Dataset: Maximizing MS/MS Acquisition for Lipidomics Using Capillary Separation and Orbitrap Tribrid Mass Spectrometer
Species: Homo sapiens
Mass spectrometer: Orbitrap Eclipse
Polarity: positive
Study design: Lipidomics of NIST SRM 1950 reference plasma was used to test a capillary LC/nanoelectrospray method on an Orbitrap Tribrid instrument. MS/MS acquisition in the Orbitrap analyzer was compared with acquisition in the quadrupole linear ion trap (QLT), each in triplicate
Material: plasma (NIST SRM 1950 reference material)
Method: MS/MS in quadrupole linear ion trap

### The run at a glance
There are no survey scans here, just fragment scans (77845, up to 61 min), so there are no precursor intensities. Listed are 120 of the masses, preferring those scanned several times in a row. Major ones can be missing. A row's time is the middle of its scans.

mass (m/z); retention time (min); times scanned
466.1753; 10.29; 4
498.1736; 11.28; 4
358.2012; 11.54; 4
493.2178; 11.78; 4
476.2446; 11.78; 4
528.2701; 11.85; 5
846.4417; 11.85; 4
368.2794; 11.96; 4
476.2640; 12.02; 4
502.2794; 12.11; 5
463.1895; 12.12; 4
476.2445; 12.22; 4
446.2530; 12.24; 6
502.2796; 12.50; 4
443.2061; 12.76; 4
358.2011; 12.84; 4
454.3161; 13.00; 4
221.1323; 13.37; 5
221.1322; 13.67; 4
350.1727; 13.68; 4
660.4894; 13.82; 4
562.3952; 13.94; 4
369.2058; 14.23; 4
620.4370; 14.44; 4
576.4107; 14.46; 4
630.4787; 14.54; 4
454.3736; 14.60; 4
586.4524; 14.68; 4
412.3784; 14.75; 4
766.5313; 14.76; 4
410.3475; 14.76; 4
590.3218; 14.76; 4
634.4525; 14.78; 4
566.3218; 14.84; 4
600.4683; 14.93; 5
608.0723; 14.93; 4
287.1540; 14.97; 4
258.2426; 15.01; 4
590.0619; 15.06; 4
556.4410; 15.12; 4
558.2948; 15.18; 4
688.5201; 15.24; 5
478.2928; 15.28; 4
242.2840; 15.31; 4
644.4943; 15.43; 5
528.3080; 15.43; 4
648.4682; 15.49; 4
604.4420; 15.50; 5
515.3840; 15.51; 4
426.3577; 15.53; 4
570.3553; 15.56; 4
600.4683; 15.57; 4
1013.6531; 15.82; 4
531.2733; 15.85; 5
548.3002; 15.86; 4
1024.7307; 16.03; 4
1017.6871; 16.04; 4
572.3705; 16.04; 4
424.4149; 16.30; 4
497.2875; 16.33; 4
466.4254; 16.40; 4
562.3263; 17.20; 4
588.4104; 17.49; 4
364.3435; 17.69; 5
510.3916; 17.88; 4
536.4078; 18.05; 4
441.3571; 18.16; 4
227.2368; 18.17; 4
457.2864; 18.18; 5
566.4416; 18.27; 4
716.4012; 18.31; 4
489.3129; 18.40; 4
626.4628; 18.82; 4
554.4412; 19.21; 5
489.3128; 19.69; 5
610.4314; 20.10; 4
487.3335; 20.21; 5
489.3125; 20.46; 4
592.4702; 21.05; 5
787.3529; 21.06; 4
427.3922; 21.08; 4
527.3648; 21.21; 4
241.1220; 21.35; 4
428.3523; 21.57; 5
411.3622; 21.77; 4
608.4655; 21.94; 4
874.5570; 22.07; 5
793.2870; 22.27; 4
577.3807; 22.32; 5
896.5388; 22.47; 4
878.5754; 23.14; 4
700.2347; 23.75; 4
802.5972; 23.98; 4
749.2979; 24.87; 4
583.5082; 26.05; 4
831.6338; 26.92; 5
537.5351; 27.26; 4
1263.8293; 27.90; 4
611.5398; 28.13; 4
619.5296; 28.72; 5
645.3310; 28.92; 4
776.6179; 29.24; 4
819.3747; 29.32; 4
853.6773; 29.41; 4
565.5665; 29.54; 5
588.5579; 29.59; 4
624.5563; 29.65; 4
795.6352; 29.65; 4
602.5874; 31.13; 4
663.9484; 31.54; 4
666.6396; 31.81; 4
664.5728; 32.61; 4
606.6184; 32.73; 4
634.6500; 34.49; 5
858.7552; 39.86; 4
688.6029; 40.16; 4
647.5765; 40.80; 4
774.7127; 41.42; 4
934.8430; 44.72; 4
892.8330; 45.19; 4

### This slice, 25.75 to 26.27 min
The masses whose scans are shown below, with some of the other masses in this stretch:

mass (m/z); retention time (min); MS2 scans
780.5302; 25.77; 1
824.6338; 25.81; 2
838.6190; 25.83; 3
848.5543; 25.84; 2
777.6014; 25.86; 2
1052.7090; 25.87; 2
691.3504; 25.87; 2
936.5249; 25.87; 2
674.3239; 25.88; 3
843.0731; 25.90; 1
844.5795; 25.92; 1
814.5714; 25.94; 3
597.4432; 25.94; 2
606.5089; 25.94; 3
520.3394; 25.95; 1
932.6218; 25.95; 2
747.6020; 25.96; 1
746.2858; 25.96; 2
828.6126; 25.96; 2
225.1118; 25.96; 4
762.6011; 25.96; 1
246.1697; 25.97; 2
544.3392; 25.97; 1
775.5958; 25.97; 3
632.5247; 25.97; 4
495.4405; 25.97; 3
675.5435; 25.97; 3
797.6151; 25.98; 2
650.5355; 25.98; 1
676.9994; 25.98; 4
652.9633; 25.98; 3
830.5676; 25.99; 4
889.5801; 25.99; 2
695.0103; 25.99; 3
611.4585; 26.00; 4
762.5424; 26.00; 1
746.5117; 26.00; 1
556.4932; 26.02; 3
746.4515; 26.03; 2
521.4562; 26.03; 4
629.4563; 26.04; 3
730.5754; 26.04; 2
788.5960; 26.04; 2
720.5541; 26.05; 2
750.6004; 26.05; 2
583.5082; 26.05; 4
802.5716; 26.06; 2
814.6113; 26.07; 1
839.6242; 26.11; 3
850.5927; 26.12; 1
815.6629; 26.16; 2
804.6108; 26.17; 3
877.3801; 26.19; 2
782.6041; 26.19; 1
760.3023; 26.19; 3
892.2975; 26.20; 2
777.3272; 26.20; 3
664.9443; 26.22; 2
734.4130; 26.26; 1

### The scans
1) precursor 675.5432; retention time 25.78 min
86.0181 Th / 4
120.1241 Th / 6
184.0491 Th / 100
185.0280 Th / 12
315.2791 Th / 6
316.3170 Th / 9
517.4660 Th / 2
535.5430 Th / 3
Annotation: Tentatively the lipid PE-Cer 35:1;O2 (C37H75N2O6P, [M+H]+). This scan alone may not settle the call. Estimated probability 0.53.

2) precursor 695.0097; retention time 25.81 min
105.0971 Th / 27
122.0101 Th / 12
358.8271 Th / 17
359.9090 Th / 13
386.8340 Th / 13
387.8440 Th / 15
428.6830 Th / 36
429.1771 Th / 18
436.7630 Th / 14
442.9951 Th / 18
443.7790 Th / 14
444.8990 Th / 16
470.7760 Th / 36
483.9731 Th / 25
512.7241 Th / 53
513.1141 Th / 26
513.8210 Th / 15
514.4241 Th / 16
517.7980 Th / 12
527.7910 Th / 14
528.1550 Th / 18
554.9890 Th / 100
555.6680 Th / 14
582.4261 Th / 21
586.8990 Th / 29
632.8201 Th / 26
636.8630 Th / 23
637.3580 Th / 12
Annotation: Reads as inorganic or metal-containing ion. Estimated probability 0.65.

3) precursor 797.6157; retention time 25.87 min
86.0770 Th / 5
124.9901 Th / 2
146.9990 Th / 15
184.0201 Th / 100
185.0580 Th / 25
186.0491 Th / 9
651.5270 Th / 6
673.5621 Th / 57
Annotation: Tentative composition C45H86N2O7P+. This scan alone may not settle the call.

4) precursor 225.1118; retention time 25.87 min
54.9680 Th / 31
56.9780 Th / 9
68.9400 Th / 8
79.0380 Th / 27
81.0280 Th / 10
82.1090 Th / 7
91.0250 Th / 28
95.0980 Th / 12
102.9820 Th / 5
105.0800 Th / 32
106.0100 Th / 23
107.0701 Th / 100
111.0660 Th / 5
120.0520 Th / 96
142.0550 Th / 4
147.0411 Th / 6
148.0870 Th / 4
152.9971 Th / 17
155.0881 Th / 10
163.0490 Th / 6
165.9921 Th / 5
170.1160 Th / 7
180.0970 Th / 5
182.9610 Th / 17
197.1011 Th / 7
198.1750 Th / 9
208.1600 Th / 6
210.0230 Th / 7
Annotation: Tentative composition C12H17O4+. This scan alone may not settle the call. Some main peaks are unassigned, so the spectrum may be mixed.

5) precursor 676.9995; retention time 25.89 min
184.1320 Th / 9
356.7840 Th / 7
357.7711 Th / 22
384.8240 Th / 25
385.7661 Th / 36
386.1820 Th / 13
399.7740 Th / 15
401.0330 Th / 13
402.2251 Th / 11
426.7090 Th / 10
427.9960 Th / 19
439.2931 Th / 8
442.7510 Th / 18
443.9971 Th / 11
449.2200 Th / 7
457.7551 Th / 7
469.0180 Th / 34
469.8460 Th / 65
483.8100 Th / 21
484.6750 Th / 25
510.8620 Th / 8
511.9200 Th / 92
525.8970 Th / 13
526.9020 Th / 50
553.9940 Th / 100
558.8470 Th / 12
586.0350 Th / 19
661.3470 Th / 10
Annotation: Reads as inorganic or metal-containing ion. Estimated probability 0.65.

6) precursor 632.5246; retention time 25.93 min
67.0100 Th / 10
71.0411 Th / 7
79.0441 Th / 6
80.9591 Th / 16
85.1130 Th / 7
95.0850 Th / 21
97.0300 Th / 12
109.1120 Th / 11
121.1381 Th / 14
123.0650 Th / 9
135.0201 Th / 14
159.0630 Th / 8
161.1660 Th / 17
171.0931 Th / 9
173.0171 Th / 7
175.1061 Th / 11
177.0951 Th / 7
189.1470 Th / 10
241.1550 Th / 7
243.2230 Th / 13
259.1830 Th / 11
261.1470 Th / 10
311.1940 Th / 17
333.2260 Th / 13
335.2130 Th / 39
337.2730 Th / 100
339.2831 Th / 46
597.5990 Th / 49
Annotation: Tentative composition C39H70NO5+.

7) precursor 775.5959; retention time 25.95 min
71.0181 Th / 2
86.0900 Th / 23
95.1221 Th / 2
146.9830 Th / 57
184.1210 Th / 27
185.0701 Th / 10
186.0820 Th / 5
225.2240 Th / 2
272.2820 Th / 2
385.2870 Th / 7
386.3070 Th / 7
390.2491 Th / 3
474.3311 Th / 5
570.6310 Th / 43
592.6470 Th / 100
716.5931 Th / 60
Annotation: Tentative composition C42H84N2O8P+.

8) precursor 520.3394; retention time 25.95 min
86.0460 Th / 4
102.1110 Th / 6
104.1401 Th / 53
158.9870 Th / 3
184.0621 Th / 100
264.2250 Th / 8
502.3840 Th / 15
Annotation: Tentative composition C26H51NO7P+. This scan alone may not settle the call.

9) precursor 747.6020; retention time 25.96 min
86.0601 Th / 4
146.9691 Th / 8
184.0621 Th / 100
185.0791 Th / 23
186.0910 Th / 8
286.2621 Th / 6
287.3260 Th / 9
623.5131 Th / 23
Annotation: Tentatively the lipid SM 36:1;O3 (C41H83N2O7P, [M+H]+). This scan alone may not settle the call. Estimated probability 0.67.
Annotated peaks:
- 86.0601 C4H8NO+
- 184.0621 C11H8N2O+•
- 186.0910 C12H12NO+
- 623.5131 C38H72O4P+

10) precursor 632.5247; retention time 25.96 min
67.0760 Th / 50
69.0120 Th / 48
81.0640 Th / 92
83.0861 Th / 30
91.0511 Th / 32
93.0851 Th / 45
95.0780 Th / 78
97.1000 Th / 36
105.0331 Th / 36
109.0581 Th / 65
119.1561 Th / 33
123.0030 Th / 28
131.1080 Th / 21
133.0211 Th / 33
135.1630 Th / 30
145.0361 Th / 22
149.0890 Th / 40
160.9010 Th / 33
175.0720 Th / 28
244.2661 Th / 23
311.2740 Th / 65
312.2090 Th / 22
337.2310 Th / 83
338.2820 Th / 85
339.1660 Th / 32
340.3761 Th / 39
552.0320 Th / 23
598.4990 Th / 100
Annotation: Tentative composition C39H70NO5+. This scan alone may not settle the call. Some main peaks are unassigned, so the spectrum may be mixed.

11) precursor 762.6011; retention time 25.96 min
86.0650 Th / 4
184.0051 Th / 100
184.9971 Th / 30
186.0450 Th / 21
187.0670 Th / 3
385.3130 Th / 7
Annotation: Tentative composition C42H85NO8P+. Some main peaks are unassigned, so the spectrum may be mixed.

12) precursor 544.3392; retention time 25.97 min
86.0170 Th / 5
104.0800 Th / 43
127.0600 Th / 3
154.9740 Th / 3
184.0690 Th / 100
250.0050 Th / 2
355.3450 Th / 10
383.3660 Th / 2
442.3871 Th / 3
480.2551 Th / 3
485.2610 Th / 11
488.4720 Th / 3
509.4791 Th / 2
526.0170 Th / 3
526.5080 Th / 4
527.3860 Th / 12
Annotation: Ion formula C28H51NO7P+; adduct and structure open.

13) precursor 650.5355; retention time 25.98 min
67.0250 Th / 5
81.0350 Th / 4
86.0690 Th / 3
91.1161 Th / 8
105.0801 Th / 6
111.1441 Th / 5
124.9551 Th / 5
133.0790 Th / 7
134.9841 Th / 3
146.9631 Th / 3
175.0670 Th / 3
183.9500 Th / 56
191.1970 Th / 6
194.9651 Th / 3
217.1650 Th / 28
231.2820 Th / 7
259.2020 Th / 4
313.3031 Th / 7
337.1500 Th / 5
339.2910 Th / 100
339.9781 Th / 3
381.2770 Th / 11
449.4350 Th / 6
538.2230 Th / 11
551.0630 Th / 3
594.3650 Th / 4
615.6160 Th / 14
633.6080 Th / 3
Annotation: Tentative composition C39H72NO6+.

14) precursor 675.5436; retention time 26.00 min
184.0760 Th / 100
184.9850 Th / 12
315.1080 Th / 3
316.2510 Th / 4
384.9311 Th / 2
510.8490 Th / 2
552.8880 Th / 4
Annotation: [M+H]+ of SM 32:1;O2, C37H75N2O6P. Estimated probability 1.00.
Annotated peaks:
- 184.0760 C12H10NO+

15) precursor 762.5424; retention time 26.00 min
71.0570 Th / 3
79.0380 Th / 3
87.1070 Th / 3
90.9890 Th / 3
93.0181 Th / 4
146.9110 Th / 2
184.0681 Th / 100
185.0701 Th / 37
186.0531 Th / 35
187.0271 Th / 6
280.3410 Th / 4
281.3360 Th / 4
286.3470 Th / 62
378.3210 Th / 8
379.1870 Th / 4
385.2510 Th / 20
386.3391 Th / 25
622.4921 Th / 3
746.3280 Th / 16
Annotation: Tentative composition C44H77NO7P+. Some main peaks are unassigned, so the spectrum may be mixed.

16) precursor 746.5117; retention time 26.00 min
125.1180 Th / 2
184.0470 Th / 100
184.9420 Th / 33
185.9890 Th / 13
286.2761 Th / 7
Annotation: Tentative composition C41H74NNaO7P+. Another ion of the same compound would help confirm this.

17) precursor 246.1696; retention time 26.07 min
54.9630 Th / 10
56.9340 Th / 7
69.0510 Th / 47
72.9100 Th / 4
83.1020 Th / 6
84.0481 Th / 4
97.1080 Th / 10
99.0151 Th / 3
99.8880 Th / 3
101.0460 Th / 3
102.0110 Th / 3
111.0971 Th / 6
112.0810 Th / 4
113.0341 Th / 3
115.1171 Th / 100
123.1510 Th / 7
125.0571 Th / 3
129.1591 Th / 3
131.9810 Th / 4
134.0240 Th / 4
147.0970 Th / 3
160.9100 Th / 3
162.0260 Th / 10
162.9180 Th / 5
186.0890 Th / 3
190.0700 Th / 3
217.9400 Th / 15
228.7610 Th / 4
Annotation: Tentative composition C12H24NO4+. This scan alone may not settle the call. Some main peaks are unassigned, so the spectrum may be mixed.

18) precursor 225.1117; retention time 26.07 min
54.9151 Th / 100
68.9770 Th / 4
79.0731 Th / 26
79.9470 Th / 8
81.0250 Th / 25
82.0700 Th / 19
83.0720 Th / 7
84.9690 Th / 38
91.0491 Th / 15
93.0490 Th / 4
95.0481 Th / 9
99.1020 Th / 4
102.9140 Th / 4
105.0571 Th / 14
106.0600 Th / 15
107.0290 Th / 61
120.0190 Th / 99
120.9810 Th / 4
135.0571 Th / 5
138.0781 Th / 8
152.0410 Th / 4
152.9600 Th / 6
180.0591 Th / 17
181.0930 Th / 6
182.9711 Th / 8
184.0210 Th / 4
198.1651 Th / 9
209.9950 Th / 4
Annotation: Tentative composition C12H17O4+. This scan alone may not settle the call. Some main peaks are unassigned, so the spectrum may be mixed.

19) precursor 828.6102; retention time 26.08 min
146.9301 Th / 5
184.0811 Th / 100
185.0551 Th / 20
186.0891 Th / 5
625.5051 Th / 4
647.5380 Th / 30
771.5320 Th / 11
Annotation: Tentatively the lipid PC 38:3;O (C46H86NO9P, [M+H]+). Another ion of the same compound would help confirm this. Estimated probability 0.62.
Annotated peaks:
- 184.0811 C5H14NO6+
- 186.0891 C5H17NO4P+

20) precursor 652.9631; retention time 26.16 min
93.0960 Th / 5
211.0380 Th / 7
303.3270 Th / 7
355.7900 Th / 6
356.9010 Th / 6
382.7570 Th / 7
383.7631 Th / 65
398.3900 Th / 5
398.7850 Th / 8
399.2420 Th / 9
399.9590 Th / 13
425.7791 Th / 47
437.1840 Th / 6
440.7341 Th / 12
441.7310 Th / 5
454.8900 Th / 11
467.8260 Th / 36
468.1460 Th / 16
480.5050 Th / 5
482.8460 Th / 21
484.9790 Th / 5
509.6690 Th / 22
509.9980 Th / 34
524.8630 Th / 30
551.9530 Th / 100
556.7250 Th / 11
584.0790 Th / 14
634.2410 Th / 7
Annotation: Reads as inorganic or metal-containing ion. Estimated probability 0.65.

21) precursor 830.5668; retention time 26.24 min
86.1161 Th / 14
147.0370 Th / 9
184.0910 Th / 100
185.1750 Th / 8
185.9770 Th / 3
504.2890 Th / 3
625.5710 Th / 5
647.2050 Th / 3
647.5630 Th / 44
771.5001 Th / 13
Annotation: Tentative composition C46H82NNaO8P+. Some main peaks are unassigned, so the spectrum may be mixed.

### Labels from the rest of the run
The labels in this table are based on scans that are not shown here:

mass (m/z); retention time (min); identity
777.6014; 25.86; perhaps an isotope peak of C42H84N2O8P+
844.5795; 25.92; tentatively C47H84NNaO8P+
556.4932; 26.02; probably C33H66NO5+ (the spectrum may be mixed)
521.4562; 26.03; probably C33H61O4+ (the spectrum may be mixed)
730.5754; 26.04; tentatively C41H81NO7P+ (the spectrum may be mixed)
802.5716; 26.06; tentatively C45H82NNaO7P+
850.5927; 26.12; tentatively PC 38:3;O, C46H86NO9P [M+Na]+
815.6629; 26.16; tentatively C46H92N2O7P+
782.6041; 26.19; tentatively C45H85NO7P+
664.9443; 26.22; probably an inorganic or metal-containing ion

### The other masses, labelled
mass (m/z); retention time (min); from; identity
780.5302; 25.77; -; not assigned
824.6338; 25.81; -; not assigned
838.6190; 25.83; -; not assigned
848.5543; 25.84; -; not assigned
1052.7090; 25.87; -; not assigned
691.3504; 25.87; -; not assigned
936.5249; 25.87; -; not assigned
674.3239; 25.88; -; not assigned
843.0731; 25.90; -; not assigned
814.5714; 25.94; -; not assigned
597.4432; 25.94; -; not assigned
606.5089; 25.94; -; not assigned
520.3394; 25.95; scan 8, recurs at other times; tentatively C26H51NO7P+ (perhaps background, or a peak's tail)
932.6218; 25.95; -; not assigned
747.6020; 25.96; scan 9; tentatively SM 36:1;O3, C41H83N2O7P [M+H]+
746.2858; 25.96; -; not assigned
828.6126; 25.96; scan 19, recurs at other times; tentatively PC 38:3;O, C46H86NO9P [M+H]+ (perhaps background, or a peak's tail)
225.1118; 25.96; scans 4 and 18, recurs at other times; tentatively C12H17O4+ (the spectrum may be mixed) (perhaps background, or a peak's tail)
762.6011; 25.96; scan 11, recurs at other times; tentatively C42H85NO8P+ (the spectrum may be mixed) (perhaps background, or a peak's tail)
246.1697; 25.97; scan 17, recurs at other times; tentatively C12H24NO4+ (the spectrum may be mixed) (perhaps background, or a peak's tail)
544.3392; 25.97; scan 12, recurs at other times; probably C28H51NO7P+ (perhaps background, or a peak's tail)
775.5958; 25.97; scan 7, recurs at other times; tentatively C42H84N2O8P+ (perhaps background, or a peak's tail)
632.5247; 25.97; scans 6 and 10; tentatively C39H70NO5+
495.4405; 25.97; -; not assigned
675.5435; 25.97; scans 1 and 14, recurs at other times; SM 32:1;O2, C37H75N2O6P [M+H]+ (perhaps background, or a peak's tail)
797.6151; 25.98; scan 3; tentatively C45H86N2O7P+
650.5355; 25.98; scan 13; tentatively C39H72NO6+
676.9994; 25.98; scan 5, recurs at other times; probably an inorganic or metal-containing ion (perhaps background, or a peak's tail)
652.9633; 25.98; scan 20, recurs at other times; probably an inorganic or metal-containing ion (perhaps background, or a peak's tail)
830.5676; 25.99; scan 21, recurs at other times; tentatively C46H82NNaO8P+ (the spectrum may be mixed) (perhaps background, or a peak's tail)
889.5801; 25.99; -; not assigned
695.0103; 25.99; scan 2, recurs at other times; probably an inorganic or metal-containing ion (perhaps background, or a peak's tail)
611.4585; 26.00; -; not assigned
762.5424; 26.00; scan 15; tentatively C44H77NO7P+ (the spectrum may be mixed)
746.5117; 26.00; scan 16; tentatively C41H74NNaO7P+
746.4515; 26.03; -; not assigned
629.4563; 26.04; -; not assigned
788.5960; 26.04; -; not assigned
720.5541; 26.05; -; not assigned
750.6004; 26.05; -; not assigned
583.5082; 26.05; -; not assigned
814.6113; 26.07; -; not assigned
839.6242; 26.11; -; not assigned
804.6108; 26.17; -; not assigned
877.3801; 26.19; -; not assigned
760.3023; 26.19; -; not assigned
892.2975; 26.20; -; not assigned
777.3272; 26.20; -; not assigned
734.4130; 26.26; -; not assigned